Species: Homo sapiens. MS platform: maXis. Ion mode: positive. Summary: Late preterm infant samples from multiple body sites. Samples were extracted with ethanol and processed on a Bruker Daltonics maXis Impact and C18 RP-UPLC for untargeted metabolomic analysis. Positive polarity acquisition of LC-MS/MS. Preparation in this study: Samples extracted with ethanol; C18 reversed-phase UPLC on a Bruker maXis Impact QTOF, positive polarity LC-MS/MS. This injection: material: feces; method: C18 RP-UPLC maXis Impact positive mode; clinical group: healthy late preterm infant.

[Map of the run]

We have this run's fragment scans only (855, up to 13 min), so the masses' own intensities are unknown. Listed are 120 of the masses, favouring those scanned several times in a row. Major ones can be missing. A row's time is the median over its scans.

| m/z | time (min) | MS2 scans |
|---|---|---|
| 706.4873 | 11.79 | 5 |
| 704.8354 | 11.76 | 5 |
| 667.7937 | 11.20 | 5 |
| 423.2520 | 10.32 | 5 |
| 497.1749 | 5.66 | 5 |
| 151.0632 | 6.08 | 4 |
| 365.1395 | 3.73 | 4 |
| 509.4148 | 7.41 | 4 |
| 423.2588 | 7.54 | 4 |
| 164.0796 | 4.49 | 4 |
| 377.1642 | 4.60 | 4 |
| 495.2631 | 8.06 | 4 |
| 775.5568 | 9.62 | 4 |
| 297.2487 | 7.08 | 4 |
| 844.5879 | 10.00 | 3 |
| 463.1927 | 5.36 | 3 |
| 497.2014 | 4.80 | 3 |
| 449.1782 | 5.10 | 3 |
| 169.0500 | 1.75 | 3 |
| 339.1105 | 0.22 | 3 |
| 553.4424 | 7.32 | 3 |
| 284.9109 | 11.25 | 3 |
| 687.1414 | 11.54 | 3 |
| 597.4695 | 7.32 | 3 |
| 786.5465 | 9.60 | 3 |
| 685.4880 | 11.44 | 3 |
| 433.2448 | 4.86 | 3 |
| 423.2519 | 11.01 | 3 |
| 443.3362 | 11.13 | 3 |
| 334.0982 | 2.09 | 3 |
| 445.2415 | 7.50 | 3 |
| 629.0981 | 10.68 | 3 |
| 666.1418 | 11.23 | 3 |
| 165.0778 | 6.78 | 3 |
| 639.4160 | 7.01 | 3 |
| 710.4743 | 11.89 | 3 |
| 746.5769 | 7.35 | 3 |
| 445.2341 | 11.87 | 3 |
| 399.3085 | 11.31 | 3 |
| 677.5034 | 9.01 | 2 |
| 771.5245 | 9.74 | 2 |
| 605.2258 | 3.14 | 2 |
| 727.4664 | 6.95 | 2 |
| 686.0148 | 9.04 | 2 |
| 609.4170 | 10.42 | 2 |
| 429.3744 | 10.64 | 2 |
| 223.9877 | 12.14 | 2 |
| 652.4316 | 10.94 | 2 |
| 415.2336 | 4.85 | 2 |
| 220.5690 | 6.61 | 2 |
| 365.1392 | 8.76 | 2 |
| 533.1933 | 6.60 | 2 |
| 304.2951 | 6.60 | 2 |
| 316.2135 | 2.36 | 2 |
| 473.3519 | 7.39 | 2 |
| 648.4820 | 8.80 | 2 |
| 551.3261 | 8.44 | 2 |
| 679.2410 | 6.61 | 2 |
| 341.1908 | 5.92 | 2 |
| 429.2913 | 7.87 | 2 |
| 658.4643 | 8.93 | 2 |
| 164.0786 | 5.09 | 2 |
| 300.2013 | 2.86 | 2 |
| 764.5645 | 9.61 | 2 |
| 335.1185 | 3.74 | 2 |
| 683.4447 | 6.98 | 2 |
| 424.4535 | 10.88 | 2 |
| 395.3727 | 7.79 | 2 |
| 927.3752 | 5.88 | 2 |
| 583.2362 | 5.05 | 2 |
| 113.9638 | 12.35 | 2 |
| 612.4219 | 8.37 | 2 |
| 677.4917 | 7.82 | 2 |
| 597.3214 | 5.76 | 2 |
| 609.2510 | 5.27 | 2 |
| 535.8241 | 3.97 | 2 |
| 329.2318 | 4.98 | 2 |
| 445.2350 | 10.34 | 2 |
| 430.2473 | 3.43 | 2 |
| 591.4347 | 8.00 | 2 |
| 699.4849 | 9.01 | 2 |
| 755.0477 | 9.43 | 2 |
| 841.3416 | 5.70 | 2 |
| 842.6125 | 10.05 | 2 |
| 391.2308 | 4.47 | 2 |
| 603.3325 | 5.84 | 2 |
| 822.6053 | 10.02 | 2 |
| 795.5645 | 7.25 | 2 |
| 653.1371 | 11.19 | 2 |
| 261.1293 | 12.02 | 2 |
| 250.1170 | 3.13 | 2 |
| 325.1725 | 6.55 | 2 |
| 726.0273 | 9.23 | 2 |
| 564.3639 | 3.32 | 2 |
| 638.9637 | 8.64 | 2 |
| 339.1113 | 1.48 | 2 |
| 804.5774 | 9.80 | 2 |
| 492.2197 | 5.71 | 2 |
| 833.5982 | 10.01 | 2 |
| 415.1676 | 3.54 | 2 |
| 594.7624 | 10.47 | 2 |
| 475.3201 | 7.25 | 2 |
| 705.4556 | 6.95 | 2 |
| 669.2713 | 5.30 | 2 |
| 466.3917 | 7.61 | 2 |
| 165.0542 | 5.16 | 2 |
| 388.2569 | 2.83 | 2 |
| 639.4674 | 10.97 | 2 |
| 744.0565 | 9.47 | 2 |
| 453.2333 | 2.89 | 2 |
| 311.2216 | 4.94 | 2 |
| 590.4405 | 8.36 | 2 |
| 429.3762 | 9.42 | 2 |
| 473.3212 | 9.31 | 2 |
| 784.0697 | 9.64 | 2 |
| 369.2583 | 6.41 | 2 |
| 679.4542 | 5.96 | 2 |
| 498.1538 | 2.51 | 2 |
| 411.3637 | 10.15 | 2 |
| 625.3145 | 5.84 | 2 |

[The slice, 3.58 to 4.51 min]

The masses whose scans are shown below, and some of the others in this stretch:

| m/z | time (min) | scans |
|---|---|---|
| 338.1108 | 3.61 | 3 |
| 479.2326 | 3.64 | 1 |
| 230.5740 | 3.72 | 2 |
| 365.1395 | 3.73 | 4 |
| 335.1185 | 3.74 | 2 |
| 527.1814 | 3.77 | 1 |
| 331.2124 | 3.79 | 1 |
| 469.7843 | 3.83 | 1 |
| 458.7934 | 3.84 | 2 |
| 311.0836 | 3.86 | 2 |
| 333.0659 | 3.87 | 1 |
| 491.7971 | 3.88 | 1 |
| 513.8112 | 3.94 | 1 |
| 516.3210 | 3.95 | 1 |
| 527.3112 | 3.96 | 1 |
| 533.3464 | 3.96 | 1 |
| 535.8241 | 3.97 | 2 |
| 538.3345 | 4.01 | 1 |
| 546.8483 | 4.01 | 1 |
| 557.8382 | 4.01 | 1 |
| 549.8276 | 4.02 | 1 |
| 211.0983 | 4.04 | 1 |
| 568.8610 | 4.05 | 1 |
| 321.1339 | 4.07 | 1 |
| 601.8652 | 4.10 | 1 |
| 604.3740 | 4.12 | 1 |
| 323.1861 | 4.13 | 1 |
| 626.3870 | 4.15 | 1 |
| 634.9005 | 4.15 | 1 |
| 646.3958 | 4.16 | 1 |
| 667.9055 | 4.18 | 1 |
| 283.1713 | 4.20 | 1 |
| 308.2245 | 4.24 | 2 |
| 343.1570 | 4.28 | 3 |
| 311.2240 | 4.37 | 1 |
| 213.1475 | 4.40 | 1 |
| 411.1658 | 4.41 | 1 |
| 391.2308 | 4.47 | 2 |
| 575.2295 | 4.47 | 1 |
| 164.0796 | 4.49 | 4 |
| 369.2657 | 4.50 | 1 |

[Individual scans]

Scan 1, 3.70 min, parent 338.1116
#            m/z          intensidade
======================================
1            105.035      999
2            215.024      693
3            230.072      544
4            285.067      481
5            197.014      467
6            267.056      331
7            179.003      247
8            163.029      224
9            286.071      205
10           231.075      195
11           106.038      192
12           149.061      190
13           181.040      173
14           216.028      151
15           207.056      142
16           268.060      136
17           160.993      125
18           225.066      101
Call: Tentative composition C18H18NaO5+. What was isolated is the M+1 isotope of that ion.

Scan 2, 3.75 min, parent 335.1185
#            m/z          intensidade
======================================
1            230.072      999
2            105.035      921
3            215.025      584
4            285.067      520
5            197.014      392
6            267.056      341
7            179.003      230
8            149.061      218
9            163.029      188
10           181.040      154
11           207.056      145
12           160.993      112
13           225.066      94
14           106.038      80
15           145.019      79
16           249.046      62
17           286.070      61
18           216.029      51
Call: Losses from the precursor: C5H8 to 267.056. Ranked ion formulas (unconfirmed): C15H19N4O3S+ 0.44.

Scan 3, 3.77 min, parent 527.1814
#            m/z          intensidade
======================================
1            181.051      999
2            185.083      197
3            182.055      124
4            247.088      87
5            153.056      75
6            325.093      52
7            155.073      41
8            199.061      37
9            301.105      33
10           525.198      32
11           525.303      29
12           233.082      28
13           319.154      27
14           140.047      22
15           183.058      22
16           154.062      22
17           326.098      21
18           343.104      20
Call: [M+H]+ of C24H30O13; a weak lead is COc1cc(C(=O)OCC2OC(Oc3cc(OC)c(OC)c(OC)c3)C(O)C(O)C2O)cc(OC)c1O or something close to it. Likely class: Tannins.
Chance of each structure for C24H30O13 [M+H]+: 0.12 COc1cc(C(=O)OCC2OC(Oc3cc(OC)c(OC)c(OC)c3)C(O)C(O)C2O)cc(OC)c1O; 0.04 COc1cc(OC)c(OC2OC(COC(=O)c3cc(OC)c(O)c(OC)c3)C(O)C(O)C2O)c(OC)c1 (in silico); 0.84 other
Peak formulas, by exact mass: 153.056 C8H9O3+; 181.051 C9H9O4+; 185.083 C9H13O4+; 325.093 C15H17O8+

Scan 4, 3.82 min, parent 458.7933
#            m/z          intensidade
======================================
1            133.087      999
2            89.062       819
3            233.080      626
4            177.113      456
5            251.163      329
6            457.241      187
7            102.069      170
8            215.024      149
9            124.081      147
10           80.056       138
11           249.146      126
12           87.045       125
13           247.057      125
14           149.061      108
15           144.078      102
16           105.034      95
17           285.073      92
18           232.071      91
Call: Small ions: 89.062 C4H9O2+, 87.045 C4H7O2+. Possible markers: 89.062 (polyethylene glycol unit).

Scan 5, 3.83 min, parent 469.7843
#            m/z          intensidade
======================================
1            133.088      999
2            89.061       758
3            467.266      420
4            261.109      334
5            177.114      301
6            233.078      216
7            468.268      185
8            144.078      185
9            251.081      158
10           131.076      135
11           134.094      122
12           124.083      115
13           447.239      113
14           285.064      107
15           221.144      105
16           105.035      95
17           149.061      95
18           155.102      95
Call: Small ions: 89.061 C4H9O2+. Possible markers: 89.061 (polyethylene glycol unit).

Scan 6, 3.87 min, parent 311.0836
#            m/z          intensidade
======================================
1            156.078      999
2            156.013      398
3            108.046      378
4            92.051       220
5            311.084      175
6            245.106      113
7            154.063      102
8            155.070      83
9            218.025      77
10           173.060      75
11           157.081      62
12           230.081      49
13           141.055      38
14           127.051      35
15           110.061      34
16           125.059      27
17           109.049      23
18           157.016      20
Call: [M+H]+ of C12H14N4O4S; a weak lead is Sulfadimethoxine, COc1cc(NS(=O)(=O)c2ccc(N)cc2)nc(OC)n1 or something close to it. This scan alone may not settle the call.
Chance of each structure for C12H14N4O4S [M+H]+: 0.24 Sulfadimethoxine, COc1cc(NS(=O)(=O)c2ccc(N)cc2)nc(OC)n1; 0.07 Sulfadoxine, COc1ncnc(NS(=O)(=O)c2ccc(N)cc2)c1OC; 0.03 sulphamoprine, COc1cc(OC)nc(NS(=O)(=O)c2ccc(N)cc2)n1; 0.66 other
Peak formulas, by exact mass: 92.051 C6H6N+; 108.046 C6H6NO+; 155.070 C8H11O3+; 156.013 C6H6NO2S+; 245.106 C12H13N4O2+; 311.084 precursor

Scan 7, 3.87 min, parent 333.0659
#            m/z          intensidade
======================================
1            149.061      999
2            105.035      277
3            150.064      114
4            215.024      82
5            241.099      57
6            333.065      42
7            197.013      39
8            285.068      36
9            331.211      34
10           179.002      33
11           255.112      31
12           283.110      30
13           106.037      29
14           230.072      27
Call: Appears at about the same time as scan 6, and the two masses fit one molecule, C12H14N4O4S, as [M+H]+ there and [M+Na]+ here. [M+Na]+ of C12H14N4O4S; best candidate, uncertain: Sulfadimethoxine, COc1cc(NS(=O)(=O)c2ccc(N)cc2)nc(OC)n1. Likely class: Benzene and substituted derivatives. Another ion of the same compound would help confirm this.
Peak formulas, by exact mass: 105.035 C7H5O+; 149.061 C9H9O2+; 333.065 precursor

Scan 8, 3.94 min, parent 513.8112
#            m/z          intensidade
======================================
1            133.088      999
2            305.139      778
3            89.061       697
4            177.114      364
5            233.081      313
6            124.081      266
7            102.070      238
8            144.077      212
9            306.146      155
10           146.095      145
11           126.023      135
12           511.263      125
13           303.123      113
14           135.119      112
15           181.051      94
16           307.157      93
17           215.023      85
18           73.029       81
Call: Small ions: 135.119 C10H15+, 89.061 C4H9O2+, 73.029 C3H5O2+. Possible markers: 89.061 (polyethylene glycol unit).

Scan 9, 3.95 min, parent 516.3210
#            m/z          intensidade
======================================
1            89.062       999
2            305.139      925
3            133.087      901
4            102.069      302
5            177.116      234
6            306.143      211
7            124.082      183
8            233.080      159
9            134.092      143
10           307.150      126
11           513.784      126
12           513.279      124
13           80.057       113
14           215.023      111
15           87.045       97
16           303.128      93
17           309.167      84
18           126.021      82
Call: Tentative composition C26H46NO9+. This scan alone may not settle the call. Some main peaks are unassigned, so the spectrum may be mixed.

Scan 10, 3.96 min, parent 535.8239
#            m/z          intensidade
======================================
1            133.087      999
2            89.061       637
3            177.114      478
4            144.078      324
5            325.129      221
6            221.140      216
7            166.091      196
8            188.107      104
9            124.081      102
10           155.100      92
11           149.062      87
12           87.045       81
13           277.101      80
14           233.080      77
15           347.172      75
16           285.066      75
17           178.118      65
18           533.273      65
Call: Small ions: 89.061 C4H9O2+, 87.045 C4H7O2+. Possible markers: 89.061 (polyethylene glycol unit).

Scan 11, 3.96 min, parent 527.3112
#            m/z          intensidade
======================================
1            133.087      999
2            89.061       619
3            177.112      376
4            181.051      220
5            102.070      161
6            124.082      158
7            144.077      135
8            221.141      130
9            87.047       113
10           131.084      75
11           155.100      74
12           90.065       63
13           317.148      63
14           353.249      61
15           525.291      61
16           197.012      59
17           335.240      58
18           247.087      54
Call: Tentative composition C24H47O12+.
Peak formulas, by exact mass: 89.061 C4H9O2+; 131.084 C10H11+; 133.087 C6H13O3+; 177.112 C8H17O4+; 181.051 C9H9O4+; 221.141 C10H21O5+; 317.148 C11H25O10+; 335.240 C17H35O6+

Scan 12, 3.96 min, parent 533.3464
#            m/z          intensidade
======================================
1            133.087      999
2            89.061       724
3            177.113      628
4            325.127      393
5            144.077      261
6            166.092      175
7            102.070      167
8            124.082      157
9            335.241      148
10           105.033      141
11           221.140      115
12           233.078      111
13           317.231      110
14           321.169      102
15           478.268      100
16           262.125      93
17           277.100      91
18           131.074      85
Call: Small ions: 89.061 C4H9O2+. Possible markers: 89.061 (polyethylene glycol unit).

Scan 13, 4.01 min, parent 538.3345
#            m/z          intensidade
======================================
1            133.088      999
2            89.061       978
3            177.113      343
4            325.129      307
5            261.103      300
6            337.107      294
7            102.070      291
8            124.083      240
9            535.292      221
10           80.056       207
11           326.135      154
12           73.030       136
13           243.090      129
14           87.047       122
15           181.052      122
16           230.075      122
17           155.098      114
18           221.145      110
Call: Small ions: 89.061 C4H9O2+, 73.030 C3H5O2+. Possible markers: 89.061 (polyethylene glycol unit).

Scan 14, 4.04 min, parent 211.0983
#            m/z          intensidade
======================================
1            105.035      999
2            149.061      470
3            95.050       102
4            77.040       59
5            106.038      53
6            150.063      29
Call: [M+H]+ of C11H14O4, probably 2-(2-Hydroxyethoxy)ethyl benzoate, O=C(OCCOCCO)c1ccccc1. Likely class: Benzene and substituted derivatives.
Chance of each structure for C11H14O4 [M+H]+: 0.75 2-(2-Hydroxyethoxy)ethyl benzoate, O=C(OCCOCCO)c1ccccc1; 0.25 other
Peak formulas, by exact mass: 77.040 C6H5+ phenyl; 95.050 C6H7O+; 105.035 C7H5O+ benzoyl; 149.061 C9H9O2+ (*CCOC(=O)c1ccccc1)

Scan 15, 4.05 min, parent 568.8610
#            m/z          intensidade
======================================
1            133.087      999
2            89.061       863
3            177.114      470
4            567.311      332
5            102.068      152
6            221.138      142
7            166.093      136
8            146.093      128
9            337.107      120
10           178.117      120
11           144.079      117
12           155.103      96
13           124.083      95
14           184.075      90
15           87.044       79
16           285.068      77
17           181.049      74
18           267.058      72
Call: Small ions: 89.061 C4H9O2+, 87.044 C4H7O2+. Possible markers: 89.061 (polyethylene glycol unit).

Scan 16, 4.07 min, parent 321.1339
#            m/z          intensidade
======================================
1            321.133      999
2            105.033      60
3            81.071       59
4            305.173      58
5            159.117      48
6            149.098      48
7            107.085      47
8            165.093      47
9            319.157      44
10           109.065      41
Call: Likely formula C15H22O6 ([M+Na]+, ion C15H22NaO6+). This scan alone may not settle the call.
Chance of each structure for C15H22O6 [M+Na]+: 0.41 2-[2-[2-(2-hydroxyethoxy)ethoxy]ethoxy]ethyl benzoate, O=C(OCCOCCOCCOCCO)c1ccccc1; 0.59 other
Peak formulas, by exact mass: 81.071 C6H9+; 107.085 C8H11+; 109.065 C7H9O+; 149.098 C10H13O+; 159.117 C12H15+; 165.093 C10H13O2+; 321.133 precursor

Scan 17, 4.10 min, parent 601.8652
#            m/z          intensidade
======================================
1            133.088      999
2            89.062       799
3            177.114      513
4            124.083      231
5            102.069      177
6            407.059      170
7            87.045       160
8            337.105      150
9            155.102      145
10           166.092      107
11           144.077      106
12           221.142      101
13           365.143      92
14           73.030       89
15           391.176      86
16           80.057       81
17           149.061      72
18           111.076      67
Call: Small ions: 87.045 C4H7O2+, 73.030 C3H5O2+.

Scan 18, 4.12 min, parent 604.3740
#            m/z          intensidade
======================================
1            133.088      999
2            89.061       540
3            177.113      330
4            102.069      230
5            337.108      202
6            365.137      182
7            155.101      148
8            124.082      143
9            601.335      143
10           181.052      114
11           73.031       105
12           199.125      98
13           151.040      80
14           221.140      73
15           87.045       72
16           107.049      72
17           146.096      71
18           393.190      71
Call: Small ions: 89.061 C4H9O2+, 87.045 C4H7O2+. Possible markers: 89.061 (polyethylene glycol unit).

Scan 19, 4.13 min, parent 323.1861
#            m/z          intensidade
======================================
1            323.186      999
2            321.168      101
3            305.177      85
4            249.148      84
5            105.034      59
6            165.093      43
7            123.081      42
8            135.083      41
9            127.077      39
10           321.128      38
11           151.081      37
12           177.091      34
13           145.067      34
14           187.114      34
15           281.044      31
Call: Likely formula C18H26O5 ([M+H]+, ion C18H27O5+). This scan alone may not settle the call.
Peak formulas, by exact mass: 105.034 C7H5O+; 123.081 C8H11O+; 127.077 C7H11O2+; 177.091 C11H13O2+; 187.114 C13H15O+; 249.148 C15H21O3+; 305.177 C18H25O4+; 323.186 precursor

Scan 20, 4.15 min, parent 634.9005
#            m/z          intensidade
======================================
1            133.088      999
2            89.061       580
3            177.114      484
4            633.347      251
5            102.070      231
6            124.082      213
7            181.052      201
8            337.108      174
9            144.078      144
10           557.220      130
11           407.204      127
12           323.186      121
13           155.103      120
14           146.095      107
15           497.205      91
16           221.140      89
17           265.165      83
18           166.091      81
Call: Small ions: 89.061 C4H9O2+. Possible markers: 89.061 (polyethylene glycol unit).

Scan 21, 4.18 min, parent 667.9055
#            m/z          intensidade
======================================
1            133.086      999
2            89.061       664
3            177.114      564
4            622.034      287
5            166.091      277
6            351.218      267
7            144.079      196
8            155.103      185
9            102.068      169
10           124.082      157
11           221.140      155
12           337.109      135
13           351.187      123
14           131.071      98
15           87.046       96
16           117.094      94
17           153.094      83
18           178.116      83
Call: Small ions: 89.061 C4H9O2+, 87.046 C4H7O2+. Possible markers: 89.061 (polyethylene glycol unit).

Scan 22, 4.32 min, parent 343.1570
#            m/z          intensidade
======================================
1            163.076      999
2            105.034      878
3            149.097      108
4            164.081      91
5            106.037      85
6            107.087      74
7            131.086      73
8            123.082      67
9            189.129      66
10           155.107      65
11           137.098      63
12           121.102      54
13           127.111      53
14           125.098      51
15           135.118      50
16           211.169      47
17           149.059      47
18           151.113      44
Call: [M+H]+ of C20H22O5; a weak lead is Di(propylene glycol) dibenzoate, CC(COCC(C)OC(=O)c1ccccc1)OC(=O)c1ccccc1 or something close to it.
Chance of each structure for C20H22O5 [M+H]+: 0.44 Di(propylene glycol) dibenzoate, CC(COCC(C)OC(=O)c1ccccc1)OC(=O)c1ccccc1; 0.20 2-(2-benzoyloxypropoxy)propyl benzoate, CC(COC(=O)c1ccccc1)OCC(C)OC(=O)c1ccccc1; 0.10 3-(3-benzoyloxypropoxy)propyl benzoate, O=C(OCCCOCCCOC(=O)c1ccccc1)c1ccccc1; 0.06 3-(2-benzoyloxypropoxy)propyl benzoate, CC(COCCCOC(=O)c1ccccc1)OC(=O)c1ccccc1; 0.20 other
Peak formulas, by exact mass: 105.034 C7H5O+; 107.087 C8H11+; 121.102 C9H13+; 123.082 C8H11O+; 125.098 C8H13O+; 127.111 C8H15O+; 131.086 C10H11+; 135.118 C10H15+; 137.098 C9H13O+; 149.059 C9H9O2+; 149.097 C10H13O+; 151.113 C10H15O+; 155.107 C9H15O2+; 163.076 C10H11O2+; 189.129 C13H17O+

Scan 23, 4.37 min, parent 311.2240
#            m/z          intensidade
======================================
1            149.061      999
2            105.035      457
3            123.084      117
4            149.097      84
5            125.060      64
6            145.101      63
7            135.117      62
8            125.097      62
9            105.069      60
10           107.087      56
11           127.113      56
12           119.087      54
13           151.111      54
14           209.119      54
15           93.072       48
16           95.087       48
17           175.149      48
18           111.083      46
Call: Tentative composition C18H31O4+.
Peak formulas, by exact mass: 93.072 C7H9+; 95.087 C7H11+; 105.035 C7H5O+; 105.069 C8H9+; 107.087 C8H11+; 119.087 C9H11+; 125.060 C7H9O2+; 125.097 C8H13O+; 127.113 C8H15O+; 135.117 C10H15+; 145.101 C11H13+; 149.061 C9H9O2+; 149.097 C10H13O+; 151.111 C10H15O+; 175.149 C13H19+; 209.119 C12H17O3+

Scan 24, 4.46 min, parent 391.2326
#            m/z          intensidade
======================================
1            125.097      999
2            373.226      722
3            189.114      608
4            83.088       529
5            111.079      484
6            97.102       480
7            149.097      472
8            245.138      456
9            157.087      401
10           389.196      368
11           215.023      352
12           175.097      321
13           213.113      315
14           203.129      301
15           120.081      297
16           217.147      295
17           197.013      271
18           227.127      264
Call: Small ions: 97.102 C7H13+. Ranked ion formulas (unconfirmed): C20H31N4O4+ 0.16.

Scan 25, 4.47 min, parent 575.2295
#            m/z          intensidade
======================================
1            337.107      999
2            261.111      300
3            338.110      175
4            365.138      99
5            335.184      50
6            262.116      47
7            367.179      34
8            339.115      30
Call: Tentative composition C31H36NaO9+.

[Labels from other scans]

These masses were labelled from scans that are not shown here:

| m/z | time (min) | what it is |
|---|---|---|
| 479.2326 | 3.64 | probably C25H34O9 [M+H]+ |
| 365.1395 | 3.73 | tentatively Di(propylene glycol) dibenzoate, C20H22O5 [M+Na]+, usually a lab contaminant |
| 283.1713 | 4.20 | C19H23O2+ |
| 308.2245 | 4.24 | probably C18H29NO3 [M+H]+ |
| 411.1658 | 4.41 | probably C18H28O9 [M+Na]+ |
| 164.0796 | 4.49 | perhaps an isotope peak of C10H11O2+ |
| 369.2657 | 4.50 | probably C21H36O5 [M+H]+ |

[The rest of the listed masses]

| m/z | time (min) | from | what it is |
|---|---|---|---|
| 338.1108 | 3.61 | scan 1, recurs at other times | perhaps an isotope peak of C18H18NaO5+ (perhaps background, or a peak's tail) |
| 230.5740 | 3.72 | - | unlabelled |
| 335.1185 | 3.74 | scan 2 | unlabelled |
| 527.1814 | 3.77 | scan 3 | tentatively COc1cc(C(=O)OCC2OC(Oc3cc(OC)c(OC)c(OC)c3)C(O)C(O)C2O)cc(OC)c1O or an isomer, C24H30O13 [M+H]+ |
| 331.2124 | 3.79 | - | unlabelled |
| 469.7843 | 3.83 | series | probably a PEG-type polymer or detergent, in a series 44.026 Da apart in neutral mass |
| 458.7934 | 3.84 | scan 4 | unlabelled |
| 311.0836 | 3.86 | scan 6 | tentatively Sulfadimethoxine or an isomer, C12H14N4O4S [M+H]+, often an added standard |
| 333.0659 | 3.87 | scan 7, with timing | probably [M+Na]+ of the molecule that gives 311.0836 (tentatively Sulfadimethoxine or an isomer), often an added standard |
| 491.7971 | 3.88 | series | probably a PEG-type polymer or detergent, in a series 44.026 Da apart in neutral mass |
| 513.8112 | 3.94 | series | probably a PEG-type polymer or detergent, in a series 44.026 Da apart in neutral mass |
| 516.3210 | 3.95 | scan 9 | tentatively C26H46NO9+ (the spectrum may be mixed) |
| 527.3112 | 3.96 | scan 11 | tentatively C24H47O12+ |
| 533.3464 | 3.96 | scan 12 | unlabelled |
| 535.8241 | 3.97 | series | probably a PEG-type polymer or detergent, in a series 44.026 Da apart in neutral mass |
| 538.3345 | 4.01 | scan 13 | unlabelled |
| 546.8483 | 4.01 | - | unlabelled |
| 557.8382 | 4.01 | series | probably a PEG-type polymer or detergent, in a series 44.026 Da apart in neutral mass |
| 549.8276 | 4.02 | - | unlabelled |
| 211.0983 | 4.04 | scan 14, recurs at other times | likely 2-(2-Hydroxyethoxy)ethyl benzoate, C11H14O4 [M+H]+, usually a lab contaminant (perhaps background, or a peak's tail) |
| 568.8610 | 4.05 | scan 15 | unlabelled |
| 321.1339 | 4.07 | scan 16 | probably C15H22O6 [M+Na]+ |
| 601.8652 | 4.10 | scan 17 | unlabelled |
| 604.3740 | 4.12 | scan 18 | unlabelled |
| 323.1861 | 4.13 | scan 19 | probably C18H26O5 [M+H]+ |
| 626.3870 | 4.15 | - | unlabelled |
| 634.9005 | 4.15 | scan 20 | unlabelled |
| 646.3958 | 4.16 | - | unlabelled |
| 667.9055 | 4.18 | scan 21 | unlabelled |
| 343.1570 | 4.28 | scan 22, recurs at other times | tentatively Di(propylene glycol) dibenzoate or an isomer, C20H22O5 [M+H]+, usually a lab contaminant (perhaps background, or a peak's tail) |
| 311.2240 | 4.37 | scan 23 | tentatively C18H31O4+ |
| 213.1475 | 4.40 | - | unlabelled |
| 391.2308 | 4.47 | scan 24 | unlabelled |
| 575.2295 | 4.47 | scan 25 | tentatively C31H36NaO9+ |

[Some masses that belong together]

- At 3.86 min, 2 masses probably come from one molecule, tentatively Sulfadimethoxine or an isomer (C12H14N4O4S), often an added standard: 311.0836 [M+H]+ and 333.0659 [M+Na]+.